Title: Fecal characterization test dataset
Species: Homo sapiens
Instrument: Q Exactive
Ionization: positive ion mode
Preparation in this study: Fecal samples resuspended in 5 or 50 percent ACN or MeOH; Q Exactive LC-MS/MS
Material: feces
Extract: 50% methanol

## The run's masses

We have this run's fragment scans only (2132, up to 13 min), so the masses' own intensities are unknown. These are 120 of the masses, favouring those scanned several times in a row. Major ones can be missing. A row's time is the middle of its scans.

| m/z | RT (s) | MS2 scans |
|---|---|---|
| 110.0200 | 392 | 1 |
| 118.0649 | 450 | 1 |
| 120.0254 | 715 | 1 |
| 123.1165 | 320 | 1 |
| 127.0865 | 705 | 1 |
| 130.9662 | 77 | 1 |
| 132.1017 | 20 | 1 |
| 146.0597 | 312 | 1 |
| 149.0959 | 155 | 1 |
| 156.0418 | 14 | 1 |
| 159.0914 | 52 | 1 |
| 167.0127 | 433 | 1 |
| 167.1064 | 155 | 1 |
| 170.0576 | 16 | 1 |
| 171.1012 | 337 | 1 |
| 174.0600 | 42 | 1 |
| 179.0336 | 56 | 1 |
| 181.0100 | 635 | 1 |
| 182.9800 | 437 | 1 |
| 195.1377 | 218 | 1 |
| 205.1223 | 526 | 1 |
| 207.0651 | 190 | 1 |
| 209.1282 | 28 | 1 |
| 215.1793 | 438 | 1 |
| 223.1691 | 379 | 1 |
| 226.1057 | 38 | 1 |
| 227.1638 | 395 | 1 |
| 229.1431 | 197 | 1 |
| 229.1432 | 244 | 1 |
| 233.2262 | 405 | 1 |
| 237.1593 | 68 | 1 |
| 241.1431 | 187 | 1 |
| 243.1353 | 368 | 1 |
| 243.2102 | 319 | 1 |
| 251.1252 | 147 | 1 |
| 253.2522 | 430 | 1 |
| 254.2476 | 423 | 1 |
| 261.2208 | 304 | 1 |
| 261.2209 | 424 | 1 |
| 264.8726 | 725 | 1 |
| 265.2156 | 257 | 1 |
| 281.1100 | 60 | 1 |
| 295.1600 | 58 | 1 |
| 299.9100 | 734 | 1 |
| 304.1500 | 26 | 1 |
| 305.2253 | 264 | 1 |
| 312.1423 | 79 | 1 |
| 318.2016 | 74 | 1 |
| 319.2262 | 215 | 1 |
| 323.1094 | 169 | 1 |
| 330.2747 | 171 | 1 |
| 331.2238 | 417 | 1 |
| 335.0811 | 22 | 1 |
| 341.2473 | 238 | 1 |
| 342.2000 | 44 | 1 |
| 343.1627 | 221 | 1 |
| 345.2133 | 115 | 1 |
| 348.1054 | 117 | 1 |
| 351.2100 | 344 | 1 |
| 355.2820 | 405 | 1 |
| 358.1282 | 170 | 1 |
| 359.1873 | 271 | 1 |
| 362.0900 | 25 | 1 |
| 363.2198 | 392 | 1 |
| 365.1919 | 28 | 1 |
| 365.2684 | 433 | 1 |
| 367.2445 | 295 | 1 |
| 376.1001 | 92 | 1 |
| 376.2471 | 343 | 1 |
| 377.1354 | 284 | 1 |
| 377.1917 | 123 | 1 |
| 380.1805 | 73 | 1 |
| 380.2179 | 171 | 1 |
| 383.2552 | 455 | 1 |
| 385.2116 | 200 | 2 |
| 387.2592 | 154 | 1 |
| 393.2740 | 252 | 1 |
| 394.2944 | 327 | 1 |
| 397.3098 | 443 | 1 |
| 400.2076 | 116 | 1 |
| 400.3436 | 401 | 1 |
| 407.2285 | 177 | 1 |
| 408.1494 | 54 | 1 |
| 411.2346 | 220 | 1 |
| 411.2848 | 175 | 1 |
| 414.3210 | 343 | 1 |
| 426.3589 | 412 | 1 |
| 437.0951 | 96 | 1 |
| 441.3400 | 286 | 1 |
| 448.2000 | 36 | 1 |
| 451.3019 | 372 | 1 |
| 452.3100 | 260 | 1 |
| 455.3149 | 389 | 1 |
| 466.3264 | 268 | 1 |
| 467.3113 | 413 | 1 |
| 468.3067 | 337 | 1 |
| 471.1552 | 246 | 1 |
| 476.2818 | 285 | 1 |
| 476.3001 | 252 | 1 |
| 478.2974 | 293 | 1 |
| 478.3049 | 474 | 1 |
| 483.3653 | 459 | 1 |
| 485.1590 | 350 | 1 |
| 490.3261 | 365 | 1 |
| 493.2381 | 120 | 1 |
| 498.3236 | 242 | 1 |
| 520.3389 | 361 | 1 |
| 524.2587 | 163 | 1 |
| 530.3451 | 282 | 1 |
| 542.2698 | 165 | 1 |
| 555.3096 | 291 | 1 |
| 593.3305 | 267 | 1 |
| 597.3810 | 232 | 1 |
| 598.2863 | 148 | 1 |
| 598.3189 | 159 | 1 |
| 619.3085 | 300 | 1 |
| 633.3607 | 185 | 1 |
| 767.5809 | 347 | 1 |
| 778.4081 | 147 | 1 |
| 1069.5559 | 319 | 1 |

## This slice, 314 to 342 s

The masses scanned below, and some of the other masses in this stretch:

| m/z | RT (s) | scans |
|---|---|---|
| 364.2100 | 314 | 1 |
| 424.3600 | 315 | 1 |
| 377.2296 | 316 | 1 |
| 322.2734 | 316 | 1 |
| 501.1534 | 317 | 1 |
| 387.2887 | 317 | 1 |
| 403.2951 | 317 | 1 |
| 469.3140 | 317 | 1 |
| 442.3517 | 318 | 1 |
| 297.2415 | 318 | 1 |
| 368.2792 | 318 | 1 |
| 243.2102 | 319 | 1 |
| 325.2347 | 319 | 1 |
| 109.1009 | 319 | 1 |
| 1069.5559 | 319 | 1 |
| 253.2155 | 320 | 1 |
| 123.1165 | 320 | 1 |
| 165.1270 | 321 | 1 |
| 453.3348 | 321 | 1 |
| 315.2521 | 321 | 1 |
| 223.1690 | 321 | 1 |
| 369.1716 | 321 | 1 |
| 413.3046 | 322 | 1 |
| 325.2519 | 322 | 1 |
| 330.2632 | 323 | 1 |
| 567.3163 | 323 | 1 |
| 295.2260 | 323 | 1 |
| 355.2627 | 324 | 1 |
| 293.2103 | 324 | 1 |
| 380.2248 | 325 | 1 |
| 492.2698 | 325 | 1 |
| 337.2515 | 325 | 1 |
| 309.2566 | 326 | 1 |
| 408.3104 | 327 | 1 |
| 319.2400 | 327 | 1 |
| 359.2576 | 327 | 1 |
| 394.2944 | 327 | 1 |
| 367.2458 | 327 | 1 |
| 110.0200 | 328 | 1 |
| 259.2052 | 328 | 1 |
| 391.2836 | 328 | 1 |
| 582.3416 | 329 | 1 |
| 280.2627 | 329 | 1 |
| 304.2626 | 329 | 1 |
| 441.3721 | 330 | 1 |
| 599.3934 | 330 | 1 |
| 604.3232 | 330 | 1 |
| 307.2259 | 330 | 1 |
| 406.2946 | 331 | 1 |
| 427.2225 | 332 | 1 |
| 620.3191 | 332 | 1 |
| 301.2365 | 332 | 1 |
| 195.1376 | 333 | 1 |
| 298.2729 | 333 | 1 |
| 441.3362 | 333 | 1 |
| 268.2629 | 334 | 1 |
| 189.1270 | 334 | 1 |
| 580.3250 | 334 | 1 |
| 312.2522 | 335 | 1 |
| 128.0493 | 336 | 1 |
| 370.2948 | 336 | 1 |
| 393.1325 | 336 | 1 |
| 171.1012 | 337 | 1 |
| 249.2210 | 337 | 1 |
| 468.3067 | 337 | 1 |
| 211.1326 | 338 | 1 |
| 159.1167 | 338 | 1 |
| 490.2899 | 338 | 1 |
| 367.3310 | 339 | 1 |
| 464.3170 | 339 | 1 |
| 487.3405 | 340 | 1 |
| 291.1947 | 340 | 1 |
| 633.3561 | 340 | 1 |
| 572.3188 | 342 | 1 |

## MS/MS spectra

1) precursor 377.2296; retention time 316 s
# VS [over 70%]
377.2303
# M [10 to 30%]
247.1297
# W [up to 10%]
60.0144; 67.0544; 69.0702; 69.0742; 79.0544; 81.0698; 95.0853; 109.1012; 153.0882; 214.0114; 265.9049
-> Likely formula C20H34O5 ([M+Na]+, ion C20H34NaO5+). (p = 0.98). Likely class: Fatty Acyls.
Chance of each structure for C20H34O5 [M+Na]+:
CCCCCCC=C1CC(CO)(COC(=O)CCCCCC)OC1=O: 0.15
Prostaglandin H1, CCCCCC(O)C=CC1C2CC(OO2)C1CCCCCCC(=O)O: 0.05
CCCCCC1(O)CCC2C(CC(=O)C2CCCCCCC(=O)O)O1: 0.03
none of these: 0.77
Peak formulas, by exact mass:
67.0544: C5H7+
69.0702: C5H9+
79.0544: C6H7+
81.0698: C6H9+
95.0853: C7H11+
109.1012: C8H13+
153.0882: C7H14NaO2+
247.1297: C13H20NaO3+
377.2303: precursor

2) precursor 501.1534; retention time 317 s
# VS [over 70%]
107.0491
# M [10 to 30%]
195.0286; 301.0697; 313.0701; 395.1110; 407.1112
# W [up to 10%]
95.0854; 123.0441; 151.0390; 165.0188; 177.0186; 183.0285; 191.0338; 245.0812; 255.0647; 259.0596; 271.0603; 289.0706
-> Likely formula C29H24O8 ([M+H]+, ion C29H25O8+). (p = 0.97).
Chance of each structure for C29H24O8 [M+H]+:
gericudranin D, O=C1c2c(O)c(Cc3ccc(O)cc3)c(O)c(Cc3ccc(O)cc3)c2OC(c2ccc(O)cc2)C1O: 0.13
none of these: 0.87
Peak formulas, by exact mass:
107.0491: C7H7O+
123.0441: C7H7O2+
151.0390: C8H7O3+
165.0188: C8H5O4+
177.0186: C9H5O4+
183.0285: C8H7O5+
195.0286: C9H7O5+
255.0647: C15H11O4+
259.0596: C14H11O5+
271.0603: C15H11O5+
289.0706: C15H13O6+
301.0697: C16H13O6+
313.0701: C17H13O6+
395.1110: C22H19O7+
407.1112: C23H19O7+ (C6H6O lost)

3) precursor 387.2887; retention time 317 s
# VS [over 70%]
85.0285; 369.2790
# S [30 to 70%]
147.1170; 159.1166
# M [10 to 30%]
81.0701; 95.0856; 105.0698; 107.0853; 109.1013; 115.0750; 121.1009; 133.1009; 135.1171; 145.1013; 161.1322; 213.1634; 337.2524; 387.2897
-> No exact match. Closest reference: Muricholic acid, CC(CCC(=O)O)C1CCC2C3C(O)C(O)C4CC(O)CCC4(C)C3CCC12C ([M+H-2H2O]+ 373.2737), shifted by +14.0157 (+CH2). Ion formula C25H39O3+. Most simply one more CH2 (methylated form or homolog), position undetermined. The scaffold is a hypothesis.
Peak formulas, by exact mass:
81.0701: C6H9+
95.0856: C7H11+
105.0698: C8H9+
107.0853: C8H11+
109.1013: C8H13+
115.0750: C6H11O2+
121.1009: C9H13+
133.1009: C10H13+
135.1171: C10H15+
145.1013: C11H13+
147.1170: C11H15+
159.1166: C12H15+
161.1322: C12H17+
213.1634: C16H21+
337.2524: C24H33O+
369.2790: C25H37O2+ (H2O lost)
387.2897: precursor

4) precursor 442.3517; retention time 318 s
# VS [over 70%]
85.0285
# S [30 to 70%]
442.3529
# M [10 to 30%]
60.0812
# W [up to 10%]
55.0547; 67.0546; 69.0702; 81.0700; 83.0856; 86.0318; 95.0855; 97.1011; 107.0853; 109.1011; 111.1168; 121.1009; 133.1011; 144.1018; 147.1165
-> [M+H]+ of CAR 18:1;O, C25H47NO5 (rule-based lipid annotation). Only the carbons, unsaturation and extra oxygens of the chain are known.
Peak formulas, by exact mass:
60.0812: C3H10N+
69.0702: C5H9+
81.0700: C6H9+
83.0856: C6H11+
85.0285: C4H5O2+
95.0855: C7H11+
97.1011: C7H13+
144.1018: C7H14NO2+
442.3529: precursor

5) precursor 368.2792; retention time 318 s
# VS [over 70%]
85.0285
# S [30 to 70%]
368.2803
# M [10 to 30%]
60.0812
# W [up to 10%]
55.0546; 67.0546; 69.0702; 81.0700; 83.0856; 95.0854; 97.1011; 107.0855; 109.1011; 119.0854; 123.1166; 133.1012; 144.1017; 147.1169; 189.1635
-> Composition C21H38NO4+; not identified further. (p = 1.00).
Peak formulas, by exact mass:
60.0812: C3H10N+
81.0700: C6H9+
85.0285: C4H5O2+
95.0854: C7H11+
109.1011: C8H13+
189.1635: C14H21+
368.2803: precursor

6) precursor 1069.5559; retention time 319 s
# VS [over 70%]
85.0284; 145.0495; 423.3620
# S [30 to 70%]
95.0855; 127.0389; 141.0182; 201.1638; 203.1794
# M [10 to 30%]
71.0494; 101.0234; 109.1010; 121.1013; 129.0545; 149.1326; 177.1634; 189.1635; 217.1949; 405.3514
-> [M+H]+ of C54H84O21: Soyasaponin bg, CC1=C(O)C(=O)CC(OC2CC(C)(C)CC3C4=CCC5C6(C)CCC(OC7OC(C(=O)O)C(O)C(O)C7OC7OC(CO)C(O)C(O)C7OC7OC(C)C(O)C(O)C7O)C(C)(CO)C6CCC5(C)C4(C)CCC23C)O1, or an isomer much like it. (p = 0.90).
Chance of each structure:
Soyasaponin bg, CC1=C(O)C(=O)CC(OC2CC(C)(C)CC3C4=CCC5C6(C)CCC(OC7OC(C(=O)O)C(O)C(O)C7OC7OC(CO)C(O)C(O)C7OC7OC(C)C(O)C(O)C7O)C(C)(CO)C6CCC5(C)C4(C)CCC23C)O1 as [M+H]+: 0.21
Primulic acid, CC1OC(OC2C(OC3CCC4(C)C(CCC5(C)C4CC=C4C6CC(C)(C)CCC6(CO)C(O)CC45C)C3(C)C)OC(C(=O)O)C(OC3OC(COC4OC(CO)C(O)C(O)C4O)C(O)C(O)C3O)C2O)C(O)C(O)C1O as [M+H-2H2O]+: 0.03
none of these: 0.76
Peak formulas, by exact mass:
71.0494: C4H7O+
85.0284: C4H5O2+
95.0855: C7H11+
101.0234: C4H5O3+
109.1010: C8H13+
121.1013: C9H13+
127.0389: C6H7O3+
129.0545: C6H9O3+
141.0182: C6H5O4+
145.0495: C6H9O4+
149.1326: C11H17+
177.1634: C13H21+
189.1635: C14H21+
201.1638: C15H21+
203.1794: C15H23+
217.1949: C16H25+
405.3514: C30H45+
423.3620: C30H47O+

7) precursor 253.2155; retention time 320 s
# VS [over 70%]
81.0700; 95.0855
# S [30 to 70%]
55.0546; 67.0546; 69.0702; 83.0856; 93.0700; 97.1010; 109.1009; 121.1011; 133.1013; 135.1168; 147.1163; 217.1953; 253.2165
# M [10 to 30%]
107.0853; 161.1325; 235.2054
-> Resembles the [M+H]+ spectrum of FA 18:2;O (m/z 297.2424); the precursor differs by -C2H4O. Ion C16H29O2+, neutral C16H28O2. Treat the relationship as a lead only.
Peak formulas, by exact mass:
55.0546: C4H7+
67.0546: C5H7+
69.0702: C5H9+
81.0700: C6H9+
83.0856: C6H11+
93.0700: C7H9+
95.0855: C7H11+
97.1010: C7H13+
107.0853: C8H11+
109.1009: C8H13+
121.1011: C9H13+
133.1013: C10H13+
135.1168: C10H15+
217.1953: C16H25+ (2 H2O lost)
235.2054: C16H27O+ (H2O lost)
253.2165: precursor

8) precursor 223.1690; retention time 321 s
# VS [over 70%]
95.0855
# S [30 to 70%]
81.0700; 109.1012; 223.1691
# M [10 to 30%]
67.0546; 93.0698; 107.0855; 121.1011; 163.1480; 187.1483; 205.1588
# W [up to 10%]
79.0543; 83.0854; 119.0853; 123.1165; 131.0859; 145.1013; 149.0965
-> Level 3: related to FA 18:3, with -C4H8 (-56.0626 Da). Ion C14H23O2+, neutral C14H22O2. Reads as C4H8 fewer (shorter chain). Treat the relationship as a lead only.
Peak formulas, by exact mass:
67.0546: C5H7+
79.0543: C6H7+
81.0700: C6H9+
83.0854: C6H11+
93.0698: C7H9+
95.0855: C7H11+
107.0855: C8H11+
109.1012: C8H13+
119.0853: C9H11+
121.1011: C9H13+
123.1165: C9H15+
145.1013: C11H13+
149.0965: C10H13O+ (C4H10O lost)
163.1480: C12H19+ (C2H4O2 lost)
187.1483: C14H19+ (2 H2O lost)
205.1588: C14H21O+ (H2O lost)
223.1691: precursor

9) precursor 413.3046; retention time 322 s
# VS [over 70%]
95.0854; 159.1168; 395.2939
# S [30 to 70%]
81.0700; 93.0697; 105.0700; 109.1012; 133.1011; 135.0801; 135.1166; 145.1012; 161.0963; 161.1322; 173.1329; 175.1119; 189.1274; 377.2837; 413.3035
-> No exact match. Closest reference: 9-acetyl-17-hydroxy-10,14-dimethyl-20-oxahexacyclo[11.9.0.0<2,10>.0<4,9>.0<14, 19>.0<19,21>]docosane, CC(=O)C12CCCCC1CC1C3CC4OC45CC(O)CCC5(C)C3CCC12C ([M+H-H2O]+ 369.2788), shifted by +44.0262 (+C2H4O). Ion formula C27H41O3+. Treat the relationship as a lead only.
Peak formulas, by exact mass:
81.0700: C6H9+
93.0697: C7H9+
95.0854: C7H11+
105.0700: C8H9+
109.1012: C8H13+
133.1011: C10H13+
135.0801: C9H11O+
135.1166: C10H15+
145.1012: C11H13+
159.1168: C12H15+
161.0963: C11H13O+
161.1322: C12H17+
173.1329: C13H17+
175.1119: C12H15O+
189.1274: C13H17O+
377.2837: C27H37O+ (2 H2O lost)
395.2939: C27H39O2+ (H2O lost)
413.3035: precursor

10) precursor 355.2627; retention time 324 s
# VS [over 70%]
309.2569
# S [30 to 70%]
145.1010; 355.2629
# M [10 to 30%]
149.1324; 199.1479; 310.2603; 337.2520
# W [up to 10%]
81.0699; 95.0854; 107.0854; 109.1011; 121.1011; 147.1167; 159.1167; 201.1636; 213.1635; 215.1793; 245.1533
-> Composition C24H35O2+; not identified further. (p = 1.00). Likely class: Steroids and steroid derivatives.
Peak formulas, by exact mass:
81.0699: C6H9+
95.0854: C7H11+
107.0854: C8H11+
109.1011: C8H13+
121.1011: C9H13+
145.1010: C11H13+
147.1167: C11H15+
149.1324: C11H17+
159.1167: C12H15+
199.1479: C15H19+
201.1636: C15H21+
213.1635: C16H21+
215.1793: C16H23+
245.1533: C16H21O2+
309.2569: C23H33+ (CH2O2 lost)
337.2520: C24H33O+ (H2O lost)
355.2629: precursor

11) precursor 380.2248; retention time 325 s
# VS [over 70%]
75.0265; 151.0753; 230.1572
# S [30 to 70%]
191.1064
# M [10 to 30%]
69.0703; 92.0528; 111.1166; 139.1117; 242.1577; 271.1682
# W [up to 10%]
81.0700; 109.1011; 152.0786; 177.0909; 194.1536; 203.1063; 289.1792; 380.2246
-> Likely formula C21H33NO3S ([M+H]+, ion C21H34NO3S+). (p = 0.99). Likely class: Benzopyrans.
Chance of each structure for C21H33NO3S [M+H]+:
CSCCNC(=O)C(C)CCCC1(C)CCc2cc(O)c(C)c(C)c2O1 (in silico): 0.21
none of these: 0.79
Peak formulas, by exact mass:
69.0703: C5H9+
75.0265: C3H7S+
81.0700: C6H9+
92.0528: C3H10NS+
109.1011: C8H13+
111.1166: C8H15+
139.1117: C9H15O+
151.0753: C9H11O2+
177.0909: C11H13O2+
191.1064: C12H15O2+
194.1536: C12H20NO+
203.1063: C13H15O2+
230.1572: C12H24NOS+
242.1577: C13H24NOS+
271.1682: C18H23O2+
289.1792: C18H25O3+ (C3H9NS lost)
380.2246: precursor

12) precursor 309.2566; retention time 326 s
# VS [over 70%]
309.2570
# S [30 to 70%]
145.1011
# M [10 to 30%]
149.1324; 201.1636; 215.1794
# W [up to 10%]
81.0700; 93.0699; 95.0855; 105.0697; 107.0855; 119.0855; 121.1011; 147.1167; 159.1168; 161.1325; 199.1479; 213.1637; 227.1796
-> Composition C23H33+; not identified further. Possibly formed in the source. (p = 0.97).
Peak formulas, by exact mass:
81.0700: C6H9+
93.0699: C7H9+
95.0855: C7H11+
105.0697: C8H9+
107.0855: C8H11+
119.0855: C9H11+
121.1011: C9H13+
145.1011: C11H13+
147.1167: C11H15+
149.1324: C11H17+
159.1168: C12H15+
161.1325: C12H17+
199.1479: C15H19+
201.1636: C15H21+
213.1637: C16H21+ (C7H12 lost)
215.1794: C16H23+ (C7H10 lost)
227.1796: C17H23+ (C6H10 lost)
309.2570: precursor

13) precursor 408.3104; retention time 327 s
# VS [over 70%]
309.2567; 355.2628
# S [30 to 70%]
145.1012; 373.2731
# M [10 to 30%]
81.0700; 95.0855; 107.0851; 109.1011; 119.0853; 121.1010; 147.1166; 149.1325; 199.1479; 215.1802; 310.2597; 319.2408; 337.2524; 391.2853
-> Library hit: 12-Ketolithocholic acid; C24H38O4; [M+NH4]+; CC(CCC(=O)O)C1CCC2C3CCC4CC(O)CCC4(C)C3CC(=O)C12C. Stereochemistry is not determined.
Peak formulas, by exact mass:
81.0700: C6H9+
95.0855: C7H11+
107.0851: C8H11+
109.1011: C8H13+
119.0853: C9H11+
121.1010: C9H13+
145.1012: C11H13+
147.1166: C11H15+
149.1325: C11H17+
199.1479: C15H19+
215.1802: C16H23+
309.2567: C23H33+
337.2524: C24H33O+
355.2628: C24H35O2+ (2 H2O + NH3 lost)
373.2731: C24H37O3+ (H2O + NH3 lost)
391.2853: C24H39O4+ (NH3 lost)

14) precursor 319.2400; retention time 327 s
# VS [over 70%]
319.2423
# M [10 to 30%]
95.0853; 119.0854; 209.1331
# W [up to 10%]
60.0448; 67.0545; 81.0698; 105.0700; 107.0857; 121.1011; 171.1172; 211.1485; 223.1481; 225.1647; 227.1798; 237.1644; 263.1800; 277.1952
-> Composition C24H31+; not identified further. (p = 0.90).
Peak formulas, by exact mass:
67.0545: C5H7+
81.0698: C6H9+
95.0853: C7H11+
105.0700: C8H9+
107.0857: C8H11+
119.0854: C9H11+
121.1011: C9H13+
171.1172: C13H15+
209.1331: C16H17+
211.1485: C16H19+
223.1481: C17H19+ (C7H12 lost)
227.1798: C17H23+ (C7H8 lost)
237.1644: C18H21+ (C6H10 lost)
263.1800: C20H23+ (C4H8 lost)
277.1952: C21H25+ (C3H6 lost)
319.2423: precursor

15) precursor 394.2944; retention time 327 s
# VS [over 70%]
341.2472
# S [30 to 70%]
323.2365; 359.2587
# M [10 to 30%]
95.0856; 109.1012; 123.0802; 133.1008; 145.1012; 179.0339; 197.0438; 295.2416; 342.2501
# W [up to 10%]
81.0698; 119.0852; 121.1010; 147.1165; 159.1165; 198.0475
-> Likely formula C23H36O4 ([M+NH4]+, ion C23H40NO4+). (p = 0.94).
Chance of each structure for C23H36O4 [M+NH4]+:
Nor-3k, 7a-COOH, CC(CC(=O)O)C1CCC2C3C(O)CC4CC(=O)CCC4(C)C3CCC12C: 0.10
CC(CC(=O)O)C1CCC2C3CC(O)C4CC(=O)CCC4(C)C3CCC12C: 0.08
none of these: 0.82
Peak formulas, by exact mass:
81.0698: C6H9+
95.0856: C7H11+
109.1012: C8H13+
119.0852: C9H11+
121.1010: C9H13+
123.0802: C8H11O+
133.1008: C10H13+
145.1012: C11H13+
147.1165: C11H15+
159.1165: C12H15+
179.0339: C9H7O4+
295.2416: C22H31+
323.2365: C23H31O+
341.2472: C23H33O2+ (2 H2O + NH3 lost)
359.2587: C23H35O3+ (H2O + NH3 lost)

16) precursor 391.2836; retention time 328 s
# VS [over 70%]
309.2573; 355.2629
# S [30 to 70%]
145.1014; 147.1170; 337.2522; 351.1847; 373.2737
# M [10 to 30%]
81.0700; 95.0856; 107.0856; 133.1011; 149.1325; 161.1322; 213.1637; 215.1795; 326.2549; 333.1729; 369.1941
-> Comes out with scan 13, and together they fit one molecule, C24H38O4, as [M+NH4]+ there and [M+H]+ here. C24H38O4, [M+H]+: 12-Ketolithocholic acid or an isomer (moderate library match). CC(CCC(=O)O)C1CCC2C3CCC4CC(O)CCC4(C)C3CC(=O)C12C.
Peak formulas, by exact mass:
81.0700: C6H9+
95.0856: C7H11+
107.0856: C8H11+
133.1011: C10H13+
145.1014: C11H13+
147.1170: C11H15+
149.1325: C11H17+
161.1322: C12H17+
213.1637: C16H21+
215.1795: C16H23+
309.2573: C23H33+
337.2522: C24H33O+ (3 H2O lost)
355.2629: C24H35O2+ (2 H2O lost)
373.2737: C24H37O3+ (H2O lost)

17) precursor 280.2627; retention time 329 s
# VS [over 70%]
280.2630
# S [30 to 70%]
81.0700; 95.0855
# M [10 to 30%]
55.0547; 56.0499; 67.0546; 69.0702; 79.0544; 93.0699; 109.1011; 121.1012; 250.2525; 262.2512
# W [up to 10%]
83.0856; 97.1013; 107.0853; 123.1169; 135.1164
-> A weak lead: SPB 18:2;O2, C18H35NO2, [M+H-H2O]+. (p = 0.67).
Peak formulas, by exact mass:
55.0547: C4H7+
56.0499: C3H6N+
67.0546: C5H7+
69.0702: C5H9+
79.0544: C6H7+
81.0700: C6H9+
83.0856: C6H11+
93.0699: C7H9+
95.0855: C7H11+
97.1013: C7H13+
107.0853: C8H11+
109.1011: C8H13+
121.1012: C9H13+
123.1169: C9H15+
135.1164: C10H15+
250.2525: C17H32N+ (CH2O lost)
280.2630: precursor

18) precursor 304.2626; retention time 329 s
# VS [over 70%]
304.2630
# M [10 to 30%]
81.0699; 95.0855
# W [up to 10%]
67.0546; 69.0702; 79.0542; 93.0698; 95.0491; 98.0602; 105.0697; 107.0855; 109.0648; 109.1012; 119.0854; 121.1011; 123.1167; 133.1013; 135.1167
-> Ion formula probably C20H34NO+. (p = 0.78).
Peak formulas, by exact mass:
67.0546: C5H7+
69.0702: C5H9+
79.0542: C6H7+
81.0699: C6H9+
93.0698: C7H9+
95.0491: C6H7O+
95.0855: C7H11+
98.0602: C5H8NO+
105.0697: C8H9+
107.0855: C8H11+
109.0648: C7H9O+
109.1012: C8H13+
119.0854: C9H11+
121.1011: C9H13+
123.1167: C9H15+
133.1013: C10H13+
135.1167: C10H15+
304.2630: precursor

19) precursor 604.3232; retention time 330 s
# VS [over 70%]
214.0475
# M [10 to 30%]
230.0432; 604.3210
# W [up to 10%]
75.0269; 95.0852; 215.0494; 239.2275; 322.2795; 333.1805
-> Likely formula C34H47NO7 ([M+Na]+, ion C34H47NNaO7+). (p = 0.91). Likely class: Steroids and steroid derivatives. Another ion of the same compound would help confirm this.
Peak formulas, by exact mass:
214.0475: C10H9NNaO3+
230.0432: C10H9NNaO4+
604.3210: precursor

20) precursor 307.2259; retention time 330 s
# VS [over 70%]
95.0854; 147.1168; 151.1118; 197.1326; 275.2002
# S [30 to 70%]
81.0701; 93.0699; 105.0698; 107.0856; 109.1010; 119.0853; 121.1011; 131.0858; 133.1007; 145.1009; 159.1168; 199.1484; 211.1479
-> Composition C19H31O3+; not identified further. (p = 1.00).
Peak formulas, by exact mass:
81.0701: C6H9+
93.0699: C7H9+
95.0854: C7H11+
105.0698: C8H9+
107.0856: C8H11+
109.1010: C8H13+
119.0853: C9H11+
121.1011: C9H13+
131.0858: C10H11+
133.1007: C10H13+
145.1009: C11H13+
147.1168: C11H15+
151.1118: C10H15O+
159.1168: C12H15+
211.1479: C16H19+
275.2002: C18H27O2+ (CH4O lost)

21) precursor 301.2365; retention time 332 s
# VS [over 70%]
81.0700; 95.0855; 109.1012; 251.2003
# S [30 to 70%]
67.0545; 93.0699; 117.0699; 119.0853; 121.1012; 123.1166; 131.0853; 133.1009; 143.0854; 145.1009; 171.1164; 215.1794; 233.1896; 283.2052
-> Likely formula C17H32O4 ([M+H]+, ion C17H33O4+). (p = 0.96).
Chance of each structure for C17H32O4 [M+H]+:
methyl 16-hydroxy-9-oxohexadecanoate, COC(=O)CCCCCCCC(=O)CCCCCCCO: 0.49
methyl 16-hydroxy-8-oxohexadecanoate, COC(=O)CCCCCCC(=O)CCCCCCCCO: 0.05
none of these: 0.46
Peak formulas, by exact mass:
67.0545: C5H7+
81.0700: C6H9+
93.0699: C7H9+
95.0855: C7H11+
109.1012: C8H13+
117.0699: C9H9+
119.0853: C9H11+
121.1012: C9H13+
123.1166: C9H15+
131.0853: C10H11+
133.1009: C10H13+
143.0854: C11H11+
145.1009: C11H13+
215.1794: C16H23+
233.1896: C16H25O+
251.2003: C16H27O2+

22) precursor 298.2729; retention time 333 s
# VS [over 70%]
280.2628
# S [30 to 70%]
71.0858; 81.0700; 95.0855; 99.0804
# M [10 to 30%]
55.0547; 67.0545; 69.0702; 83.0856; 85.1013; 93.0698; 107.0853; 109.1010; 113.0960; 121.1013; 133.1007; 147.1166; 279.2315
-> Elutes with scan 17, and the two masses fit one molecule, C18H35NO2, as [M+H-H2O]+ there and [M+H]+ here. The ion is then C18H36NO2+.
Peak formulas, by exact mass:
55.0547: C4H7+
67.0545: C5H7+
69.0702: C5H9+
71.0858: C5H11+
81.0700: C6H9+
83.0856: C6H11+
85.1013: C6H13+
93.0698: C7H9+
95.0855: C7H11+
99.0804: C6H11O+
107.0853: C8H11+
109.1010: C8H13+
113.0960: C7H13O+
121.1013: C9H13+
133.1007: C10H13+
147.1166: C11H15+
280.2628: C18H34NO+ (H2O lost)

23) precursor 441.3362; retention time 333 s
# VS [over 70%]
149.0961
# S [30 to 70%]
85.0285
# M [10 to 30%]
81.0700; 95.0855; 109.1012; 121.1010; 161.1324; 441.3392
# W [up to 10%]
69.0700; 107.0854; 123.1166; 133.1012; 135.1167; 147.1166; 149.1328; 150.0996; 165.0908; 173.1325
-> Composition C29H45O3+; not identified further. (p = 1.00).
Chance of each structure:
13'-hydroxy-alpha-tocotrienol, CC(=CCCC(C)=CCCC(C)=CCCC1(C)CCc2c(C)c(O)c(C)c(C)c2O1)CO as [M+H]+: 0.10
CC(C)C1=C2C3CCC4C(C)(CCC5C(C)(C)C(O)CCC54C)C3CCC2(C=O)CC1=O as [M+H]+: 0.06
CC(=CCCC(C)=CCCC(C)=CCCC(C)(O)CCc1c(C)c(O)c(C)c(C)c1O)CO as [M+H-H2O]+: 0.04
CC1C(=O)CCC2C3(C)CCC4CC5CC(C)(C)CCC5(C)CC4(C)C3C(=O)CC12C=O as [M+H]+: 0.03
none of these: 0.77
Peak formulas, by exact mass:
69.0700: C5H9+
81.0700: C6H9+
85.0285: C4H5O2+
95.0855: C7H11+
107.0854: C8H11+
109.1012: C8H13+
121.1010: C9H13+
123.1166: C9H15+
133.1012: C10H13+
135.1167: C10H15+
147.1166: C11H15+
149.0961: C10H13O+
149.1328: C11H17+
161.1324: C12H17+
165.0908: C10H13O2+
173.1325: C13H17+
441.3392: precursor

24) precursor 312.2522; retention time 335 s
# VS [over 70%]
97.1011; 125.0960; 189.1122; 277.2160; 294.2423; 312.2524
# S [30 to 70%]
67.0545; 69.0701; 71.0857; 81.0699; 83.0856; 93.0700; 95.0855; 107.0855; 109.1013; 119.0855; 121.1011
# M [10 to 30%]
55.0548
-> Ion formula probably C18H34NO3+. (p = 0.54).
Peak formulas, by exact mass:
55.0548: C4H7+
67.0545: C5H7+
69.0701: C5H9+
71.0857: C5H11+
81.0699: C6H9+
83.0856: C6H11+
93.0700: C7H9+
95.0855: C7H11+
97.1011: C7H13+
107.0855: C8H11+
109.1013: C8H13+
119.0855: C9H11+
121.1011: C9H13+
125.0960: C8H13O+
277.2160: C18H29O2+ (H2O + NH3 lost)
294.2423: C18H32NO2+ (H2O lost)
312.2524: precursor

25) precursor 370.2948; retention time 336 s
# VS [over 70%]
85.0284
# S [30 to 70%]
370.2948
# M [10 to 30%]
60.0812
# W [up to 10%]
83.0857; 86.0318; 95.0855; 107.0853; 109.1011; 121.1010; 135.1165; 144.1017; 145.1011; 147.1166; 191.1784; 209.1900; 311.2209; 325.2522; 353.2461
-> CAR 14:1, C21H39NO4, [M+H]+; acylcarnitine by its class-specific fragments.
Peak formulas, by exact mass:
60.0812: C3H10N+
85.0284: C4H5O2+
370.2948: precursor

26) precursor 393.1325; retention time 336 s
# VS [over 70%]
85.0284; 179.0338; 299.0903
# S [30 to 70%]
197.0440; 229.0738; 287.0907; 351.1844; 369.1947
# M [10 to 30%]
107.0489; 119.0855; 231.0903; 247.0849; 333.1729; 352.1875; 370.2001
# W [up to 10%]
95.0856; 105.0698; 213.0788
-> Likely formula C23H20O6 ([M+H]+, ion C23H21O6+). (p = 0.97). Likely class: Diarylheptanoids.
Chance of each structure for C23H20O6 [M+H]+:
Methylphelligrin B, COc1cc(O)c2c(c1Cc1ccccc1O)OC(c1ccc(O)cc1)CC2=O: 0.07
methylphelligrin A, COc1cc2c(c(O)c1Cc1ccccc1O)C(=O)CC(c1ccc(O)cc1)O2: 0.07
COc1cc(O)c(Cc2ccccc2O)c(O)c1C(=O)C=Cc1ccc(O)cc1: 0.07
COc1cc(O)c(Cc2ccccc2O)c2c1C(=O)CC(c1ccc(O)cc1)O2 (in silico): 0.05
none of these: 0.74
Peak formulas, by exact mass:
85.0284: C4H5O2+
95.0856: C7H11+
105.0698: C8H9+
107.0489: C7H7O+
119.0855: C9H11+
179.0338: C9H7O4+
197.0440: C9H9O5+
287.0907: C16H15O5+
299.0903: C17H15O5+ (C6H6O lost)

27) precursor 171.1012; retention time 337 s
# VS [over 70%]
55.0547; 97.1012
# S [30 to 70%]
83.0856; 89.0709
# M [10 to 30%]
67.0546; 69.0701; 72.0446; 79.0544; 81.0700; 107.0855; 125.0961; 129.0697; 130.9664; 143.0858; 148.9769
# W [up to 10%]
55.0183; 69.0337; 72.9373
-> Composition C9H15O3+; not identified further. (p = 1.00). Likely class: Lactones.
Peak formulas, by exact mass:
55.0183: C3H3O+
55.0547: C4H7+
67.0546: C5H7+
69.0337: C4H5O+
69.0701: C5H9+
79.0544: C6H7+ (C3H8O3 lost)
81.0700: C6H9+ (C3H6O3 lost)
83.0856: C6H11+ (C3H4O3 lost)
97.1012: C7H13+ (C2H2O3 lost)
107.0855: C8H11+ (CH2O2 + H2O lost)
125.0961: C8H13O+ (CH2O2 lost)

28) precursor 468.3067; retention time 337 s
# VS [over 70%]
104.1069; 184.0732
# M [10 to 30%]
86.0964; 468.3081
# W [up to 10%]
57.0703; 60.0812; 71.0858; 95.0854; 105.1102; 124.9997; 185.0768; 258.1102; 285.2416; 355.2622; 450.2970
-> Level 3: LPC 14:0 | C22H46NO7P | [M+H]+.
Peak formulas, by exact mass:
60.0812: C3H10N+
86.0964: C5H12N+
104.1069: C5H14NO+
124.9997: C2H6O4P+
184.0732: C5H15NO4P+
450.2970: C22H45NO6P+ (H2O lost)
468.3081: precursor

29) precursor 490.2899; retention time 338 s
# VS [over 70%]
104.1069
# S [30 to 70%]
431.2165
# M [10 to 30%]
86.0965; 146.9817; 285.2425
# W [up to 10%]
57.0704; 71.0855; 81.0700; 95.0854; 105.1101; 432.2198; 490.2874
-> Comes out with scan 28, and together they fit one molecule, C22H46NO7P, as [M+H]+ there and [M+Na]+ here. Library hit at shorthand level: LPC 14:0 | C22H46NO7P | [M+Na]+.
Peak formulas, by exact mass:
86.0965: C5H12N+
104.1069: C5H14NO+
146.9817: C2H5NaO4P+
285.2425: C17H33O3+
431.2165: C19H37NaO7P+ (C3H9N lost)
490.2874: precursor

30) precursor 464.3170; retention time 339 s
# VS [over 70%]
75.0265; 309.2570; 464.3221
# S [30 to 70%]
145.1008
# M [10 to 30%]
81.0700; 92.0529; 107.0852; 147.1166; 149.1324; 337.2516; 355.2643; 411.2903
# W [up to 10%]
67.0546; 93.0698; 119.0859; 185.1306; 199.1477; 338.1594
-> Low-mass fragments fit 149.1324 C11H17+, 147.1166 C11H15+, 145.1008 C11H13+, 119.0859 C9H11+, 107.0852 C8H11+, 93.0698 C7H9+, 81.0700 C6H9+, 67.0546 C5H7+. Ranked ion formulas (unconfirmed): C27H46NO3S+ 0.16. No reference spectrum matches.

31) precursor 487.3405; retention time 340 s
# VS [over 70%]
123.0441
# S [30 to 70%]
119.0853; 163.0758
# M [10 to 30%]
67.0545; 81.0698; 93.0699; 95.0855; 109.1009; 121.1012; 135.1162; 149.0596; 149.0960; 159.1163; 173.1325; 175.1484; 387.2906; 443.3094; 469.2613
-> Composition C30H47O5+; not identified further. (p = 0.95).
Peak formulas, by exact mass:
67.0545: C5H7+
81.0698: C6H9+
93.0699: C7H9+
95.0855: C7H11+
109.1009: C8H13+
119.0853: C9H11+
121.1012: C9H13+
123.0441: C7H7O2+
135.1162: C10H15+
149.0596: C9H9O2+
149.0960: C10H13O+
159.1163: C12H15+
163.0758: C10H11O2+
173.1325: C13H17+
175.1484: C13H19+
387.2906: C25H39O3+

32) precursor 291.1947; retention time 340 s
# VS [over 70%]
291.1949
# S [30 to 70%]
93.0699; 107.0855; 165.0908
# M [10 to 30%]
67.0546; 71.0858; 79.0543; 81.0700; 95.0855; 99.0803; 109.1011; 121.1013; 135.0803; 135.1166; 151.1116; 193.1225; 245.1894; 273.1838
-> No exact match. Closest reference: FA 18:3;O ([M+H-H2O]+ 277.2162), shifted by +13.9793 (+O -H2). Ion formula C18H27O3+. Likely change: CH2 oxidized to a carbonyl. The formula is firmer than the structure.
Peak formulas, by exact mass:
67.0546: C5H7+
71.0858: C5H11+
79.0543: C6H7+
81.0700: C6H9+
93.0699: C7H9+
95.0855: C7H11+
99.0803: C6H11O+
107.0855: C8H11+
109.1011: C8H13+
121.1013: C9H13+
135.0803: C9H11O+
135.1166: C10H15+
151.1116: C10H15O+
165.0908: C10H13O2+
193.1225: C12H17O2+ (C6H10O lost)
273.1838: C18H25O2+ (H2O lost)
291.1949: precursor

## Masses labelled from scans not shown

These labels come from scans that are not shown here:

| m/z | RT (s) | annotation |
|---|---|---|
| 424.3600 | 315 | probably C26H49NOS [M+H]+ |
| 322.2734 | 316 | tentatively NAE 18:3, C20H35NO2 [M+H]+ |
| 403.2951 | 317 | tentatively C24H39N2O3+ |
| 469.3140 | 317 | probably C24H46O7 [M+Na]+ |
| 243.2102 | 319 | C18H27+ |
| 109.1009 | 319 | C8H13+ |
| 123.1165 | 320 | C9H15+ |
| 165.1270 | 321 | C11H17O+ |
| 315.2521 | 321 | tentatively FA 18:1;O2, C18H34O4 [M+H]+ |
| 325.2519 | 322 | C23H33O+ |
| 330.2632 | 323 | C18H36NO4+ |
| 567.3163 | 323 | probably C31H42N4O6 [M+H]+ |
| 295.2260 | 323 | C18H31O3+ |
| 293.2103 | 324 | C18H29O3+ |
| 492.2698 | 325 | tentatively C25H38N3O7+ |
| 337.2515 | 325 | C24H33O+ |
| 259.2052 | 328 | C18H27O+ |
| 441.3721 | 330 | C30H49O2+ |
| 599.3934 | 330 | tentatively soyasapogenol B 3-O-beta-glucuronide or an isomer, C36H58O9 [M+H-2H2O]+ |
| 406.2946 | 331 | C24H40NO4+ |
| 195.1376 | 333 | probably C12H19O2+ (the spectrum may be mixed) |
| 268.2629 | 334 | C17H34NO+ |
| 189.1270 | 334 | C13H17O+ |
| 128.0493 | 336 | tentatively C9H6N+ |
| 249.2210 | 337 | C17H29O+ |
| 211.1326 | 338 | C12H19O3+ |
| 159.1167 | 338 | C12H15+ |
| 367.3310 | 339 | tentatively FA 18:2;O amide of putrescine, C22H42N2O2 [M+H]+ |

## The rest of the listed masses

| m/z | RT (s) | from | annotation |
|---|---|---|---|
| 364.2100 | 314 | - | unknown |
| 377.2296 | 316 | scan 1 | probably C20H34O5 [M+Na]+ |
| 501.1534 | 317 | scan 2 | probably C29H24O8 [M+H]+ |
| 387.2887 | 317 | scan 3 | C25H39O3+ |
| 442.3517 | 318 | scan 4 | CAR 18:1;O, C25H47NO5 [M+H]+ |
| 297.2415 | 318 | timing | probably [M+H-H2O]+ of the molecule that gives 315.2521 (tentatively FA 18:1;O2) |
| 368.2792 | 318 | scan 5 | C21H38NO4+ |
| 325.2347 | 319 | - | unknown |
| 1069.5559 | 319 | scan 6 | Soyasaponin bg or an isomer, C54H84O21 [M+H]+ |
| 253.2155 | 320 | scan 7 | probably C16H28O2 [M+H]+ |
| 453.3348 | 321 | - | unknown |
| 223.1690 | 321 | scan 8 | C14H23O2+ |
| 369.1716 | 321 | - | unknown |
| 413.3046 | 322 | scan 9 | C27H41O3+ |
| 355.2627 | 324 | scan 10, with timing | probably [M+H-2H2O]+ of the molecule that gives 408.3104 (putatively 12-Ketolithocholic acid) |
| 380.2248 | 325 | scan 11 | probably C21H33NO3S [M+H]+ |
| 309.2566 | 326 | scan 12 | probably C23H33+ |
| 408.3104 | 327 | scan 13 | putatively 12-Ketolithocholic acid, C24H38O4 [M+NH4]+ |
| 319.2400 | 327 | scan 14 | C24H31+ |
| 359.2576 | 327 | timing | probably [M+H-H2O]+ of the molecule that gives 394.2944 (C23H36O4) |
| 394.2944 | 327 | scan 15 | probably C23H36O4 [M+NH4]+ |
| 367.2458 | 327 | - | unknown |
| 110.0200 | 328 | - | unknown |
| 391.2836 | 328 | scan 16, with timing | probably [M+H]+ of the molecule that gives 408.3104 (putatively 12-Ketolithocholic acid) |
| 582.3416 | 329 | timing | probably [M+H]+ of the molecule that gives 604.3232 (C34H47NO7) |
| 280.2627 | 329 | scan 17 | tentatively SPB 18:2;O2, C18H35NO2 [M+H-H2O]+ |
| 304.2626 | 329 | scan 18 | tentatively C20H34NO+ |
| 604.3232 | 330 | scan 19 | probably C34H47NO7 [M+Na]+ |
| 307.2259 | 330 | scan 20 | C19H31O3+ |
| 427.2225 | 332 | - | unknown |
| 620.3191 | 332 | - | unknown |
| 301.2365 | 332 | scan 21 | probably C17H32O4 [M+H]+ |
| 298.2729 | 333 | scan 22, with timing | probably [M+H]+ of the molecule that gives 280.2627 (tentatively SPB 18:2;O2) |
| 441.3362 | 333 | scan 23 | C29H45O3+ |
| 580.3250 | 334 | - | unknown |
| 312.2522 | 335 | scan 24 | tentatively C18H34NO3+ |
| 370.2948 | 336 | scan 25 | CAR 14:1, C21H39NO4 [M+H]+ |
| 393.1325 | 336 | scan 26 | probably C23H20O6 [M+H]+ |
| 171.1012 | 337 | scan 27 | C9H15O3+ |
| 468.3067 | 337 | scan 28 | LPC 14:0, C22H46NO7P [M+H]+ |
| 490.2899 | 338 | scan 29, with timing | probably [M+Na]+ of the molecule that gives 468.3067 (LPC 14:0) |
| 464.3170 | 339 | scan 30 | unknown |
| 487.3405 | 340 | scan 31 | C30H47O5+ |
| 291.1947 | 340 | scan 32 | C18H27O3+ |
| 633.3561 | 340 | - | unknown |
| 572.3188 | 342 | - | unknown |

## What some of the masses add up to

- At 321 s, 2 masses probably come from one molecule, tentatively FA 18:1;O2 (C18H34O4): 315.2521 [M+H]+ and 297.2415 [M+H-H2O]+.
- At 327 s, 3 masses probably come from one molecule, putatively 12-Ketolithocholic acid (C24H38O4): 408.3104 [M+NH4]+, 391.2836 [M+H]+ and 355.2627 [M+H-2H2O]+.
- At 327 s, 2 masses probably come from one molecule, C23H36O4: 394.2944 [M+NH4]+ and 359.2576 [M+H-H2O]+.
- At 329 s, 2 masses probably come from one molecule, tentatively SPB 18:2;O2 (C18H35NO2): 280.2627 [M+H-H2O]+ and 298.2729 [M+H]+.
- At 330 s, 2 masses probably come from one molecule, C34H47NO7: 604.3232 [M+Na]+ and 582.3416 [M+H]+.
- At 337 s, 2 masses probably come from one molecule, LPC 14:0 (C22H46NO7P): 468.3067 [M+H]+ and 490.2899 [M+Na]+.